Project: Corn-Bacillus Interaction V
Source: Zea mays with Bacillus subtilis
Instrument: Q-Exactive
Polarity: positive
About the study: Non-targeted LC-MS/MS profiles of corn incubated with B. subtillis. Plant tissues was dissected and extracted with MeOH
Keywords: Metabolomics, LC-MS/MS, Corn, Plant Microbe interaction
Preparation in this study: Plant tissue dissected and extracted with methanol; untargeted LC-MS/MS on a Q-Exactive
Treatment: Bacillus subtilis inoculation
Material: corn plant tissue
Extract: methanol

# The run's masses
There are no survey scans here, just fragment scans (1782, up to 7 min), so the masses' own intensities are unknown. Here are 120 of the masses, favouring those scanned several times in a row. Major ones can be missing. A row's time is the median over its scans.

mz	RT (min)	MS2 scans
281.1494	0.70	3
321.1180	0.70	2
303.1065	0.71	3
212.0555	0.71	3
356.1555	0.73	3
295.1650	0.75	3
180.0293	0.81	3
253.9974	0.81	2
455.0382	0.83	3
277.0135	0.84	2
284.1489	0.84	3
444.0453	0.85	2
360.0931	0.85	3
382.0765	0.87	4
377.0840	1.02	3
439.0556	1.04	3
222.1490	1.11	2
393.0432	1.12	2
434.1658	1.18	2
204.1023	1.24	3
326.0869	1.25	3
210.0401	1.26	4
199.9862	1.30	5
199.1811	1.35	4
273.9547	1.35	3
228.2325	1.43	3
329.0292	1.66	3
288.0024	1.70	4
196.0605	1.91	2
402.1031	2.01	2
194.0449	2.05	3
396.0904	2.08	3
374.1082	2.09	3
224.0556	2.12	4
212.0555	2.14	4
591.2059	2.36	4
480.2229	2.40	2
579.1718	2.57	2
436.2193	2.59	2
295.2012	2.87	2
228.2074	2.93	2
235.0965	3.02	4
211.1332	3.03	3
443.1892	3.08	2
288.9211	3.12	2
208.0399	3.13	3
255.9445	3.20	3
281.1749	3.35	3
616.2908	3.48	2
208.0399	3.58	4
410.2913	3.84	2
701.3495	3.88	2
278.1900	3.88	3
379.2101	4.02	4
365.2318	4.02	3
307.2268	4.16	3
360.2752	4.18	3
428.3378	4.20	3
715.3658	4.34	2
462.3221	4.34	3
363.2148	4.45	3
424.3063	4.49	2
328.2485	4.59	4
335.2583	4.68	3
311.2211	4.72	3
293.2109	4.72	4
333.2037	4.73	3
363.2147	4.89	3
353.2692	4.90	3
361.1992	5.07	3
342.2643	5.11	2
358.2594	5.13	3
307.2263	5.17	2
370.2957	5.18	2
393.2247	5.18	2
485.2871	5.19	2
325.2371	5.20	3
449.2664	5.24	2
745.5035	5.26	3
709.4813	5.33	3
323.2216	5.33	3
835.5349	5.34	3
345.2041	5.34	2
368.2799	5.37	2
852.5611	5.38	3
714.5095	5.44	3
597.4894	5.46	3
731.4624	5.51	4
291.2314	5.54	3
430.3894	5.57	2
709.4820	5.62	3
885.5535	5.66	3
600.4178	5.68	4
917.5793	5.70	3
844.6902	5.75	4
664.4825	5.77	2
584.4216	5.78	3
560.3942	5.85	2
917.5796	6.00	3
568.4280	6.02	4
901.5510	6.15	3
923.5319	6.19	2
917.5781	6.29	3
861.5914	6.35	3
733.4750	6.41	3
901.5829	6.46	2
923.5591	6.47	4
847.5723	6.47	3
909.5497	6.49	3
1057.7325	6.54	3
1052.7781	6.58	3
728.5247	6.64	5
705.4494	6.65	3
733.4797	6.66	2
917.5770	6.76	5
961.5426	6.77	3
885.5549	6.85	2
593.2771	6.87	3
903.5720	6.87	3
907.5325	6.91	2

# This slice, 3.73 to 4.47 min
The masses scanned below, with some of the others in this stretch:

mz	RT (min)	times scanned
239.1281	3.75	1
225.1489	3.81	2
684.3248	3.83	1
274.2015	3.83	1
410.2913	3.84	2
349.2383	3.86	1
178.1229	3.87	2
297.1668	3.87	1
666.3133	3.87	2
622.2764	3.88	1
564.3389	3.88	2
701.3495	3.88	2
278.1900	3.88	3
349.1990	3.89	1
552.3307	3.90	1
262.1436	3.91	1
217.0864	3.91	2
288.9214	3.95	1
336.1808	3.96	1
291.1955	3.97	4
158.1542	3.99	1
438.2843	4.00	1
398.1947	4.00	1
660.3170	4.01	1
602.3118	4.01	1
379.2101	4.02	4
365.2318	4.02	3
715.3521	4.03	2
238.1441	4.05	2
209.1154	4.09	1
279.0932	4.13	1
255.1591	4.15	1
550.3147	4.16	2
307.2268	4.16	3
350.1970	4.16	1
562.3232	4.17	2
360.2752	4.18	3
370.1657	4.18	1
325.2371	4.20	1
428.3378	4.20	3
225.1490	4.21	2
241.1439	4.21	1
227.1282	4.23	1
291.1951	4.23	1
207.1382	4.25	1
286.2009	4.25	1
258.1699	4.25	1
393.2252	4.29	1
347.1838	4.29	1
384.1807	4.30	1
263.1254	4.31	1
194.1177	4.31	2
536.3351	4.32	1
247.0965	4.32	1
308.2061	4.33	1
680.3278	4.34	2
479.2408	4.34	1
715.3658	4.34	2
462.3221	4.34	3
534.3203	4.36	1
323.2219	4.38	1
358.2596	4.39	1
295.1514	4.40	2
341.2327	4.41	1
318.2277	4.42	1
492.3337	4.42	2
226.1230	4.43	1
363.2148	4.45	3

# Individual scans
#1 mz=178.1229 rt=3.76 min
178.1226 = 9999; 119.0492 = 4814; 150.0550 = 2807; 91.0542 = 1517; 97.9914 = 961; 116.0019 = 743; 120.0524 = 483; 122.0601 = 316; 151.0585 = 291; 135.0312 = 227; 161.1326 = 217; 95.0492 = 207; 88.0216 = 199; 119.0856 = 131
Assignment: Composition C11H16NO+; not identified further. Estimated probability 0.96.
Peak assignments:
91.0542 C7H7+ (loss of C4H9NO)
95.0492 C6H7O+ (loss of C5H9N)
119.0492 C8H7O+ (loss of C3H9N)
122.0601 C7H8NO+ (loss of C4H8)
178.1226 C11H16NO+ precursor

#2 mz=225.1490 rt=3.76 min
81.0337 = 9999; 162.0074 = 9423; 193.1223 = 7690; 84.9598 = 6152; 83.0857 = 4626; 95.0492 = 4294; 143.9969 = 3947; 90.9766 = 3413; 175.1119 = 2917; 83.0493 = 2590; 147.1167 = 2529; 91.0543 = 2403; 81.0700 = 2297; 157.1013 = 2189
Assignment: Likely formula C13H20O3 ([M+H]+, ion C13H21O3+). Estimated probability 0.98.
Peak assignments:
81.0337 C5H5O+
81.0700 C6H9+
83.0493 C5H7O+
83.0857 C6H11+
91.0543 C7H7+
95.0492 C6H7O+
147.1167 C11H15+ (loss of C2H6O3)
157.1013 C12H13+
175.1119 C12H15O+
193.1223 C12H17O2+ (loss of CH4O)
Possible structures for C13H20O3 [M+H]+ (probability):
methyl 8-(furan-2-yl)octanoate, COC(=O)CCCCCCCc1ccco1: 0.35
none of these: 0.65

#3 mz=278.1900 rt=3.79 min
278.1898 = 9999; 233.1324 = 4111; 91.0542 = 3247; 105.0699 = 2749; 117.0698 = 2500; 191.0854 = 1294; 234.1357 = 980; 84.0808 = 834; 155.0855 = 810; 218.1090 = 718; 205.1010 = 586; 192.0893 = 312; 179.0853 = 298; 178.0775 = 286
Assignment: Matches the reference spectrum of Amitriptyline. Formula C20H23N, ion [M+H]+, structure CN(C)CCC=C1c2ccccc2CCc2ccccc21. Compound class: Benzenoids > Dibenzocycloheptenes.
Peak assignments:
84.0808 C5H10N+
91.0542 C7H7+ benzyl/tropylium
105.0699 C8H9+
117.0698 C9H9+
155.0855 C12H11+
179.0853 C14H11+ (loss of C6H13N)
191.0854 C15H11+ (loss of C5H13N)
205.1010 C16H13+ (loss of C4H11N)
218.1090 C17H14+•
233.1324 C18H17+ (loss of C2H7N)
278.1898 C20H24N+ precursor

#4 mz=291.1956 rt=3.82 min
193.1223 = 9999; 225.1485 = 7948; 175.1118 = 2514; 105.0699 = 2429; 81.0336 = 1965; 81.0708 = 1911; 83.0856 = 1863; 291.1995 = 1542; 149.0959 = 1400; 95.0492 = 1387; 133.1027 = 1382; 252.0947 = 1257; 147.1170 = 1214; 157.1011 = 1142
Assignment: Composition C18H27O3+; not identified further. Estimated probability 1.00.
Peak assignments:
81.0336 C5H5O+
81.0708 C6H9+
83.0856 C6H11+
95.0492 C6H7O+
105.0699 C8H9+
147.1170 C11H15+
149.0959 C10H13O+
157.1011 C12H13+
175.1118 C12H15O+
193.1223 C12H17O2+ (loss of C6H10O)
225.1485 C13H21O3+ (loss of C5H6)

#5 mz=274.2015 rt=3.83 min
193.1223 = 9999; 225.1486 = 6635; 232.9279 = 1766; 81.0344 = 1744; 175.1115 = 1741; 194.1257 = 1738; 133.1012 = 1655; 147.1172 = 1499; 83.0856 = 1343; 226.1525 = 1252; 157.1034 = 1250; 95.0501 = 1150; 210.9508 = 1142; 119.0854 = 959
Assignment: Ion formula probably C14H28NO4+. This ion alone may not settle the call. Estimated probability 0.86.
Peak assignments:
81.0344 C5H5O+
83.0856 C6H11+
95.0501 C6H7O+
119.0854 C9H11+
133.1012 C10H13+
147.1172 C11H15+
175.1115 C12H15O+
193.1223 C12H17O2+
225.1486 C13H21O3+

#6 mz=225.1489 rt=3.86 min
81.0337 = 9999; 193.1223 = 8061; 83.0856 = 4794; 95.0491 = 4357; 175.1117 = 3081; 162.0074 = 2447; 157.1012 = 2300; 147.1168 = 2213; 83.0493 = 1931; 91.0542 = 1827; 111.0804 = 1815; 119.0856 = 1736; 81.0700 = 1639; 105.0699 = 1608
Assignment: Likely formula C13H20O3 ([M+H]+, ion C13H21O3+). Estimated probability 0.99.
Peak assignments:
81.0337 C5H5O+
81.0700 C6H9+
83.0493 C5H7O+
83.0856 C6H11+
91.0542 C7H7+
95.0491 C6H7O+
105.0699 C8H9+
111.0804 C7H11O+
119.0856 C9H11+
147.1168 C11H15+ (loss of C2H6O3)
157.1012 C12H13+
175.1117 C12H15O+
193.1223 C12H17O2+ (loss of CH4O)
Possible structures for C13H20O3 [M+H]+ (probability):
methyl 8-(furan-2-yl)octanoate, COC(=O)CCCCCCCc1ccco1: 0.35
none of these: 0.65

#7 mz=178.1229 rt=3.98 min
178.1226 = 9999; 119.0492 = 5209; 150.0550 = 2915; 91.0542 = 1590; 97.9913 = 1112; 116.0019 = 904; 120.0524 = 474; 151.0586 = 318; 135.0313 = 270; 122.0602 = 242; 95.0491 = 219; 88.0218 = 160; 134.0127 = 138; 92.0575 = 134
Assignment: Composition C11H16NO+; not identified further. Estimated probability 0.96.
Peak assignments:
91.0542 C7H7+ (loss of C4H9NO)
95.0491 C6H7O+ (loss of C5H9N)
119.0492 C8H7O+ (loss of C3H9N)
122.0602 C7H8NO+ (loss of C4H8)
178.1226 C11H16NO+ precursor

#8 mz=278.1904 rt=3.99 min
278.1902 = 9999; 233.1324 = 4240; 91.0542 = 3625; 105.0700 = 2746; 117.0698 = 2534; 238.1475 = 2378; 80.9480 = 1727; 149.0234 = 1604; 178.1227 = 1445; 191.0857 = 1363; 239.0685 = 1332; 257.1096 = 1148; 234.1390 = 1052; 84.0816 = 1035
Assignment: Composition C20H24N+; not identified further. Estimated probability 1.00. Likely class: Dibenzocycloheptenes.
Peak assignments:
84.0816 C5H10N+
91.0542 C7H7+
105.0700 C8H9+
117.0698 C9H9+
191.0857 C15H11+ (loss of C5H13N)
233.1324 C18H17+ (loss of C2H7N)
278.1902 C20H24N+ precursor

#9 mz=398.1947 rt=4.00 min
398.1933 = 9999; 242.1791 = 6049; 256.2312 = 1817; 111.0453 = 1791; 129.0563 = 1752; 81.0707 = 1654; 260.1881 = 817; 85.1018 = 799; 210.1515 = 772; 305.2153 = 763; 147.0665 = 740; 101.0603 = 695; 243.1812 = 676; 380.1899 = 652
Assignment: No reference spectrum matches. Formula: undetermined. Small ions: 147.0665 C7H7N4+, 101.0603 C5H9O2+, 85.1018 C6H13+, 81.0707 C6H9+.

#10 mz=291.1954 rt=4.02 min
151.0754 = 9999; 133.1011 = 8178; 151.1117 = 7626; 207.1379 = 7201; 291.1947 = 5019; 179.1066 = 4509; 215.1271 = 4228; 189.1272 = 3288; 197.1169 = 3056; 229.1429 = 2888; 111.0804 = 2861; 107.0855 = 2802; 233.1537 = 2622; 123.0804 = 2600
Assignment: Composition C18H27O3+; not identified further. Estimated probability 0.99.
Peak assignments:
107.0855 C8H11+
111.0804 C7H11O+
123.0804 C8H11O+
133.1011 C10H13+
151.0754 C9H11O2+
151.1117 C10H15O+
179.1066 C11H15O2+
189.1272 C13H17O+
197.1169 C11H17O3+ (loss of C7H10)
207.1379 C13H19O2+ (loss of C5H8O)
233.1537 C15H21O2+ (loss of C3H6O)
291.1947 C18H27O3+ precursor

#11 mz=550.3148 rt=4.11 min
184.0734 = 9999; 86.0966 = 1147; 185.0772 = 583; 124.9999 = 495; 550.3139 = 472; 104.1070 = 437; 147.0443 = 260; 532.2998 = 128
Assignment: Composition C26H49NO9P+; not identified further. Estimated probability 0.92. Likely class: Glycerophospholipids.
Peak assignments:
86.0966 C5H12N+
104.1070 C5H14NO+
124.9999 C2H6O4P+
184.0734 C5H15NO4P+
550.3139 C26H49NO9P+ precursor

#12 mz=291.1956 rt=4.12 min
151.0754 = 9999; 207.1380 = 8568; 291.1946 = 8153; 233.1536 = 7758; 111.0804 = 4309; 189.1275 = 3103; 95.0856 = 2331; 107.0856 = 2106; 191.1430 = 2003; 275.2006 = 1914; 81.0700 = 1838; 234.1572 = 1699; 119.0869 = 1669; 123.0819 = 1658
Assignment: Composition C18H27O3+; not identified further. Estimated probability 0.99.
Peak assignments:
81.0700 C6H9+
95.0856 C7H11+
107.0856 C8H11+
111.0804 C7H11O+
151.0754 C9H11O2+
189.1275 C13H17O+
191.1430 C13H19O+
207.1380 C13H19O2+ (loss of C5H8O)
233.1536 C15H21O2+ (loss of C3H6O)
291.1946 C18H27O3+ precursor

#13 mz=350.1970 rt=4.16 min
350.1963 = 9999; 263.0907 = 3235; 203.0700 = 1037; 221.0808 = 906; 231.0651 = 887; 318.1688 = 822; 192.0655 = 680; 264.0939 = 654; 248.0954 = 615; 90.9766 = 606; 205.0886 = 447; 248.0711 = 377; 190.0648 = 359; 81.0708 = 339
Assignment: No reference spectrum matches. Tentative formulas, best first: C19H28NO5+, score 0.59. Under C19H28NO5+: assigned ions: 318.1688 C18H24NO4+, 263.0907 C14H15O5+, 221.0808 C12H13O4+, 203.0700 C12H11O3+, 192.0655 C10H10NO3+, 190.0648 C14H8N+, 81.0708 C6H9+.

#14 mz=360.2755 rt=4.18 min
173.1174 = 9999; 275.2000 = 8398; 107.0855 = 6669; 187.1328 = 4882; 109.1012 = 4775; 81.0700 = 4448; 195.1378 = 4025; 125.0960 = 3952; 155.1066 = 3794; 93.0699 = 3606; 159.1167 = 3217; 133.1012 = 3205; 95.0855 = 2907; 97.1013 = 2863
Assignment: Likely formula C19H34O5 ([M+NH4]+, ion C19H38NO5+). Estimated probability 0.98. Likely class: Fatty Acyls.
Peak assignments:
81.0700 C6H9+
93.0699 C7H9+
95.0855 C7H11+
97.1013 C7H13+
107.0855 C8H11+
109.1012 C8H13+
125.0960 C8H13O+
133.1012 C10H13+
155.1066 C9H15O2+
159.1167 C12H15+
173.1174 C9H17O3+
187.1328 C10H19O3+
195.1378 C12H19O2+
275.2000 C18H27O2+

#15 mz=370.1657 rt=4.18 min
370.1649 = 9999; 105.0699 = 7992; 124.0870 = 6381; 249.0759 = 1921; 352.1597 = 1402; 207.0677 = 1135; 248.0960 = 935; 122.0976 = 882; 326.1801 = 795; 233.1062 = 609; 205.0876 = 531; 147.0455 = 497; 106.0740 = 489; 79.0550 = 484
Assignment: Ion formula probably C21H24NO5+. This scan alone may not settle the call. Estimated probability 0.81.
Peak assignments:
79.0550 C6H7+
105.0699 C8H9+
207.0677 C14H9NO+•
249.0759 C13H13O5+
370.1649 C21H24NO5+ precursor

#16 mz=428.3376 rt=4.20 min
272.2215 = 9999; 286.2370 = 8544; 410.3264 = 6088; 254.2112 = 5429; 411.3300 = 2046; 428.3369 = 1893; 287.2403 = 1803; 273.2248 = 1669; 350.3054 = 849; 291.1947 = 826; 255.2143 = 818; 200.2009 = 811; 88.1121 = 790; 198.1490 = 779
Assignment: Ion formula probably C24H46NO5+. Estimated probability 0.88.
Peak assignments:
88.1121 C5H14N+
198.1490 C11H20NO2+
200.2009 C12H26NO+
254.2112 C15H28NO2+
272.2215 C15H30NO3+
286.2370 C16H32NO3+
350.3054 C22H40NO2+ (loss of C2H6O3)
410.3264 C24H44NO4+ (loss of H2O)
428.3369 C24H46NO5+ precursor

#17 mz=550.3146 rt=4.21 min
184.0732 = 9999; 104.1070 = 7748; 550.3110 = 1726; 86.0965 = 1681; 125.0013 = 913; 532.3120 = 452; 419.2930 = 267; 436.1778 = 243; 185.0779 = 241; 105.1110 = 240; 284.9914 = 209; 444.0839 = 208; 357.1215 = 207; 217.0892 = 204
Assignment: Composition C26H49NO9P+; not identified further. Estimated probability 0.93. Likely class: Glycerophospholipids.
Peak assignments:
86.0965 C5H12N+
104.1070 C5H14NO+
184.0732 C5H15NO4P+
550.3110 C26H49NO9P+ precursor

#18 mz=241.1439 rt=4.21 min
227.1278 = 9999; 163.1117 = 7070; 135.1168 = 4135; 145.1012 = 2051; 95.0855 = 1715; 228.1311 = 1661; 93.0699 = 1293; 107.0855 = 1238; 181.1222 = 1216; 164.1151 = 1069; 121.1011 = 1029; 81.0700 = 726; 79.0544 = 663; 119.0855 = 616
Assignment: Likely formula C13H20O4 ([M+H]+, ion C13H21O4+). Estimated probability 0.99.
Peak assignments:
79.0544 C6H7+
81.0700 C6H9+
93.0699 C7H9+
95.0855 C7H11+
107.0855 C8H11+
119.0855 C9H11+
121.1011 C9H13+
135.1168 C10H15+
145.1012 C11H13+
163.1117 C11H15O+ (loss of C2H6O3)
181.1222 C11H17O2+ (loss of C2H4O2)
227.1278 C12H19O4+ (loss of CH2)

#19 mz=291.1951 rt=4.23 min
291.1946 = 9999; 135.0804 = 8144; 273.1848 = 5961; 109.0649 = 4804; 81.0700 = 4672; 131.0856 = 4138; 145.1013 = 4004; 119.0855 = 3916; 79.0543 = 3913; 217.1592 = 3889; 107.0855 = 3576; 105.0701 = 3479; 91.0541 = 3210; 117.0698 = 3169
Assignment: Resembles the [M+H-H2O]+ spectrum of FA 18:4+1O (CCC=CCC1C(=O)C=CC1CCCCCCCC(=O)O, m/z 275.2006); the precursor differs by +O. Ion formula C18H27O3+. Treat the relationship as a lead only.
Peak assignments:
79.0543 C6H7+
81.0700 C6H9+
91.0541 C7H7+
105.0701 C8H9+
107.0855 C8H11+
109.0649 C7H9O+
117.0698 C9H9+
119.0855 C9H11+
131.0856 C10H11+
135.0804 C9H11O+
145.1013 C11H13+
273.1848 C18H25O2+ (loss of H2O)
291.1946 C18H27O3+ precursor

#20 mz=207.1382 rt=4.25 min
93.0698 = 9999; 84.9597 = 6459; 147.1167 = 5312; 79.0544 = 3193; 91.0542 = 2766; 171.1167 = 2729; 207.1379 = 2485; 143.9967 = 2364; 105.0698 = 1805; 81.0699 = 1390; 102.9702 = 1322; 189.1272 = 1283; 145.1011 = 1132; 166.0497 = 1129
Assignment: Composition C13H19O2+; not identified further. Estimated probability 1.00.
Peak assignments:
79.0544 C6H7+
81.0699 C6H9+
91.0542 C7H7+
93.0698 C7H9+
105.0698 C8H9+
145.1011 C11H13+ (loss of C2H6O2)
147.1167 C11H15+ (loss of C2H4O2)
171.1167 C13H15+ (loss of 2 H2O)
189.1272 C13H17O+ (loss of H2O)
207.1379 C13H19O2+ precursor

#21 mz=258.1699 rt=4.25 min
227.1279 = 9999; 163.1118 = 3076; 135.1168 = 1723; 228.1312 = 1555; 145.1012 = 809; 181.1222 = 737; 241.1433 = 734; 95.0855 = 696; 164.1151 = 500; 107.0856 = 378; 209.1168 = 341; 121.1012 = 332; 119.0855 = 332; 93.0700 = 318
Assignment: Comes out with scan 18, and the two masses fit one molecule, C13H20O4, as [M+H]+ there and [M+NH4]+ here. The ion is then C13H24NO4+.
Peak assignments:
95.0855 C7H11+
135.1168 C10H15+
145.1012 C11H13+
163.1118 C11H15O+
181.1222 C11H17O2+ (loss of C2H7NO2)
227.1279 C12H19O4+ (loss of CH5N)
241.1433 C13H21O4+ (loss of NH3)

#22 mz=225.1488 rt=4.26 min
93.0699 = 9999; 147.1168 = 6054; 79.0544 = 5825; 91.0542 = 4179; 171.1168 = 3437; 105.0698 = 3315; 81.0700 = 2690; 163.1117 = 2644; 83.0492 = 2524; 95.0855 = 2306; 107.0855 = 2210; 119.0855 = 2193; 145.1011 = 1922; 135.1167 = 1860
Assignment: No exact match. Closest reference: Brassylic acid, O=C(O)CCCCCCCCCCCC(=O)O ([M+H-H2O]+ 227.1642), shifted by -2.0157 (-H2). Ion formula C13H21O3+. Treat the relationship as a lead only.
Peak assignments:
79.0544 C6H7+
81.0700 C6H9+
83.0492 C5H7O+
91.0542 C7H7+
93.0699 C7H9+
95.0855 C7H11+
105.0698 C8H9+
107.0855 C8H11+
119.0855 C9H11+
135.1167 C10H15+ (loss of C3H6O3)
145.1011 C11H13+
147.1168 C11H15+ (loss of C2H6O3)
171.1168 C13H15+ (loss of 3 H2O)

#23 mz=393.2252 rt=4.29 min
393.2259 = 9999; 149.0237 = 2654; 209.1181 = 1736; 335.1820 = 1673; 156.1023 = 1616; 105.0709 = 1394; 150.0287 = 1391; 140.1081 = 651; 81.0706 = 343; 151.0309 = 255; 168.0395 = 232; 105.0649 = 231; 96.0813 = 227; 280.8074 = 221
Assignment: Ion formula probably C22H33O6+. This scan alone may not settle the call.

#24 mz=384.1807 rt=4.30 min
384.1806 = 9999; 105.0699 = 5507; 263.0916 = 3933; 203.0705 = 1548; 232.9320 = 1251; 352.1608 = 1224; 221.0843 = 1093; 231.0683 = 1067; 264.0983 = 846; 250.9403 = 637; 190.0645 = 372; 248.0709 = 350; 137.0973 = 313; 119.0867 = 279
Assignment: Ion formula probably C22H26NO5+. Estimated probability 0.66.
Peak assignments:
105.0699 C8H9+
190.0645 C14H8N+
203.0705 C12H11O3+
221.0843 C15H11NO+•
263.0916 C14H15O5+
264.0983 C14H16O5+•
384.1806 C22H26NO5+ precursor

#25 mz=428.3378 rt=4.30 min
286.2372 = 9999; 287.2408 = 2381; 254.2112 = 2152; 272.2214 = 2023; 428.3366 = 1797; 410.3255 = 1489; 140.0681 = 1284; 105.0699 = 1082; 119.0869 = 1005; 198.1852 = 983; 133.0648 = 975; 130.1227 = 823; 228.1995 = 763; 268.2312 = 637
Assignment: Ion formula probably C24H46NO5+. Estimated probability 0.51.
Peak assignments:
105.0699 C8H9+
130.1227 C7H16NO+
133.0648 C9H9O+
198.1852 C12H24NO+
254.2112 C15H28NO2+
272.2214 C15H30NO3+
286.2372 C16H32NO3+
410.3255 C24H44NO4+ (loss of H2O)
428.3366 C24H46NO5+ precursor

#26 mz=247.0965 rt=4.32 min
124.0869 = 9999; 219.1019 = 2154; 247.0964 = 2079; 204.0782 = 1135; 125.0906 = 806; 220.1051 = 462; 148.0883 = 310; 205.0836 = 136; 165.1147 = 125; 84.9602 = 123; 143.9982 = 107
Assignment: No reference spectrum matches. Formula: undetermined. Precursor loses CO to 219.1019. Small ions: 124.0869 C6H10N3+.

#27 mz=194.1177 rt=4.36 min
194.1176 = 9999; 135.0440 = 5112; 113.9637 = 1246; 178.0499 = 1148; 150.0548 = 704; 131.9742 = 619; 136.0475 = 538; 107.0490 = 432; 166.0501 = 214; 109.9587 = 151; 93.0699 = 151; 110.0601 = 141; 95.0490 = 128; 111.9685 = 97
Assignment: Likely formula C11H15NO2 ([M+H]+, ion C11H16NO2+). Estimated probability 0.74.
Peak assignments:
107.0490 C7H7O+ (loss of C4H9NO)
135.0440 C8H7O2+ (loss of C3H9N)
150.0548 C8H8NO2+ (loss of C3H8)
194.1176 C11H16NO2+ precursor

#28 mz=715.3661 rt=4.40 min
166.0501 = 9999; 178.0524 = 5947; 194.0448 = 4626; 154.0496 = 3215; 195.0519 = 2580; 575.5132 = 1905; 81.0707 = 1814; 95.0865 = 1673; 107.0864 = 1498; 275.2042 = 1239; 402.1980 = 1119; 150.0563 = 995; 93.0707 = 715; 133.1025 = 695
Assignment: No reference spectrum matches. Formula: undetermined. Small ions: 93.0707 C7H9+, 81.0707 C6H9+.

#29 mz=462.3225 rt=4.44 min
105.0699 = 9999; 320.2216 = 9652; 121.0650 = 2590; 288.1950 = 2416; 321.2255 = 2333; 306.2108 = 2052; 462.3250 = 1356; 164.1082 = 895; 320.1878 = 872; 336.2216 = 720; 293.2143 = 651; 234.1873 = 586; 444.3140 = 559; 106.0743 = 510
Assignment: Ion formula probably C27H44NO5+. This scan alone may not settle the call. Estimated probability 0.70.
Peak assignments:
105.0699 C8H9+
121.0650 C8H9O+
288.1950 C18H26NO2+
320.2216 C19H30NO3+
462.3250 C27H44NO5+ precursor

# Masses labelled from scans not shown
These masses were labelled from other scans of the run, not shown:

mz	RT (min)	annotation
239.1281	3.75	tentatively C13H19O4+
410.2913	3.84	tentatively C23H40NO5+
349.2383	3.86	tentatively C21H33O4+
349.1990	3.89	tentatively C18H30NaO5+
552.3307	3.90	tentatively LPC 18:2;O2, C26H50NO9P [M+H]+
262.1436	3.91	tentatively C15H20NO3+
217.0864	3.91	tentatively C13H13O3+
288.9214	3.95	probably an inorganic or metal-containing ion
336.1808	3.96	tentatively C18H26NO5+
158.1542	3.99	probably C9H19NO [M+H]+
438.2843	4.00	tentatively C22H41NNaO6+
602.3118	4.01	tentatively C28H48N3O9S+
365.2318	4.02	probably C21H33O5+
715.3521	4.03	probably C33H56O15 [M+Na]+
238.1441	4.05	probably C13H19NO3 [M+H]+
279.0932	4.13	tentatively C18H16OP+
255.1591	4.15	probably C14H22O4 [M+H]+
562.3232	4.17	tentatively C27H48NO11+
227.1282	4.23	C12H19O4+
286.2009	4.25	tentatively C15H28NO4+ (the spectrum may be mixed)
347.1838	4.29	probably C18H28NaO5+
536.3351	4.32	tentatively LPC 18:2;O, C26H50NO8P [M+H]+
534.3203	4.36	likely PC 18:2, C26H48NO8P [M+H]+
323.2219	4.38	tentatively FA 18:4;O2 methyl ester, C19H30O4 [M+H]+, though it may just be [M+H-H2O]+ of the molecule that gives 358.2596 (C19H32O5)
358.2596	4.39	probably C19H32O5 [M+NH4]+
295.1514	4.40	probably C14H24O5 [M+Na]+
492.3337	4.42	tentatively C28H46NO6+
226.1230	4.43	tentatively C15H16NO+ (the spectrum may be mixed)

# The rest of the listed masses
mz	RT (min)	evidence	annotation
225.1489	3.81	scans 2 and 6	probably C13H20O3 [M+H]+
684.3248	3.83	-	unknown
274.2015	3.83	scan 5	tentatively C14H28NO4+
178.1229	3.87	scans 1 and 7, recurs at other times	C11H16NO+ (perhaps background, or a peak's tail)
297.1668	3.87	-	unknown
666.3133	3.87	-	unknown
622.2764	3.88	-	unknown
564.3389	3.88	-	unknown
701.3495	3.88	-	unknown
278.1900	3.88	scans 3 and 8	putatively Amitriptyline, C20H23N [M+H]+
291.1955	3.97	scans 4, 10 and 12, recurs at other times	C18H27O3+ (perhaps background, or a peak's tail)
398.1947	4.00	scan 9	unknown
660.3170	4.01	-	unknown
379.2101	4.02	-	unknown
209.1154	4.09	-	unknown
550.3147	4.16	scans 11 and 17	C26H49NO9P+
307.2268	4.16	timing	probably [M+H-2H2O]+ of the molecule that gives 360.2752 (C19H34O5)
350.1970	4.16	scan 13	unknown
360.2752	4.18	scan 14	probably C19H34O5 [M+NH4]+
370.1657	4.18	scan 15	tentatively C21H24NO5+
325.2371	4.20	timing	probably [M+H-H2O]+ of the molecule that gives 360.2752 (C19H34O5)
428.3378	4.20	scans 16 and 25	tentatively C24H46NO5+
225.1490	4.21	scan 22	C13H21O3+
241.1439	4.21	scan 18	probably C13H20O4 [M+H]+
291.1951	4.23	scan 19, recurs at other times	C18H27O3+ (perhaps background, or a peak's tail)
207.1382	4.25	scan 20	C13H19O2+
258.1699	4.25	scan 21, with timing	probably [M+NH4]+ of the molecule that gives 241.1439 (C13H20O4)
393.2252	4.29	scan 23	tentatively C22H33O6+
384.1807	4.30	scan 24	tentatively C22H26NO5+
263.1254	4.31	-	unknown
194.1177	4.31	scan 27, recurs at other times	probably C11H15NO2 [M+H]+ (perhaps background, or a peak's tail)
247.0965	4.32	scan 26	unknown
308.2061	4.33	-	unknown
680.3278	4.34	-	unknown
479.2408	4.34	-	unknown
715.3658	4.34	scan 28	unknown
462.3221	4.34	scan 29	tentatively C27H44NO5+
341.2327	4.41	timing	probably [M+H]+ of the molecule that gives 358.2596 (C19H32O5)
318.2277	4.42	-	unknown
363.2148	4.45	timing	probably [M+Na]+ of the molecule that gives 358.2596 (C19H32O5)

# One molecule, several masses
- At 4.18 min, 3 masses probably come from one molecule, C19H34O5: 360.2752 [M+NH4]+, 325.2371 [M+H-H2O]+ and 307.2268 [M+H-2H2O]+.
- At 4.21 min, 2 masses probably come from one molecule, C13H20O4: 241.1439 [M+H]+ and 258.1699 [M+NH4]+.
- At 4.39 min, 3 masses probably come from one molecule, C19H32O5: 358.2596 [M+NH4]+, 341.2327 [M+H]+ and 363.2148 [M+Na]+.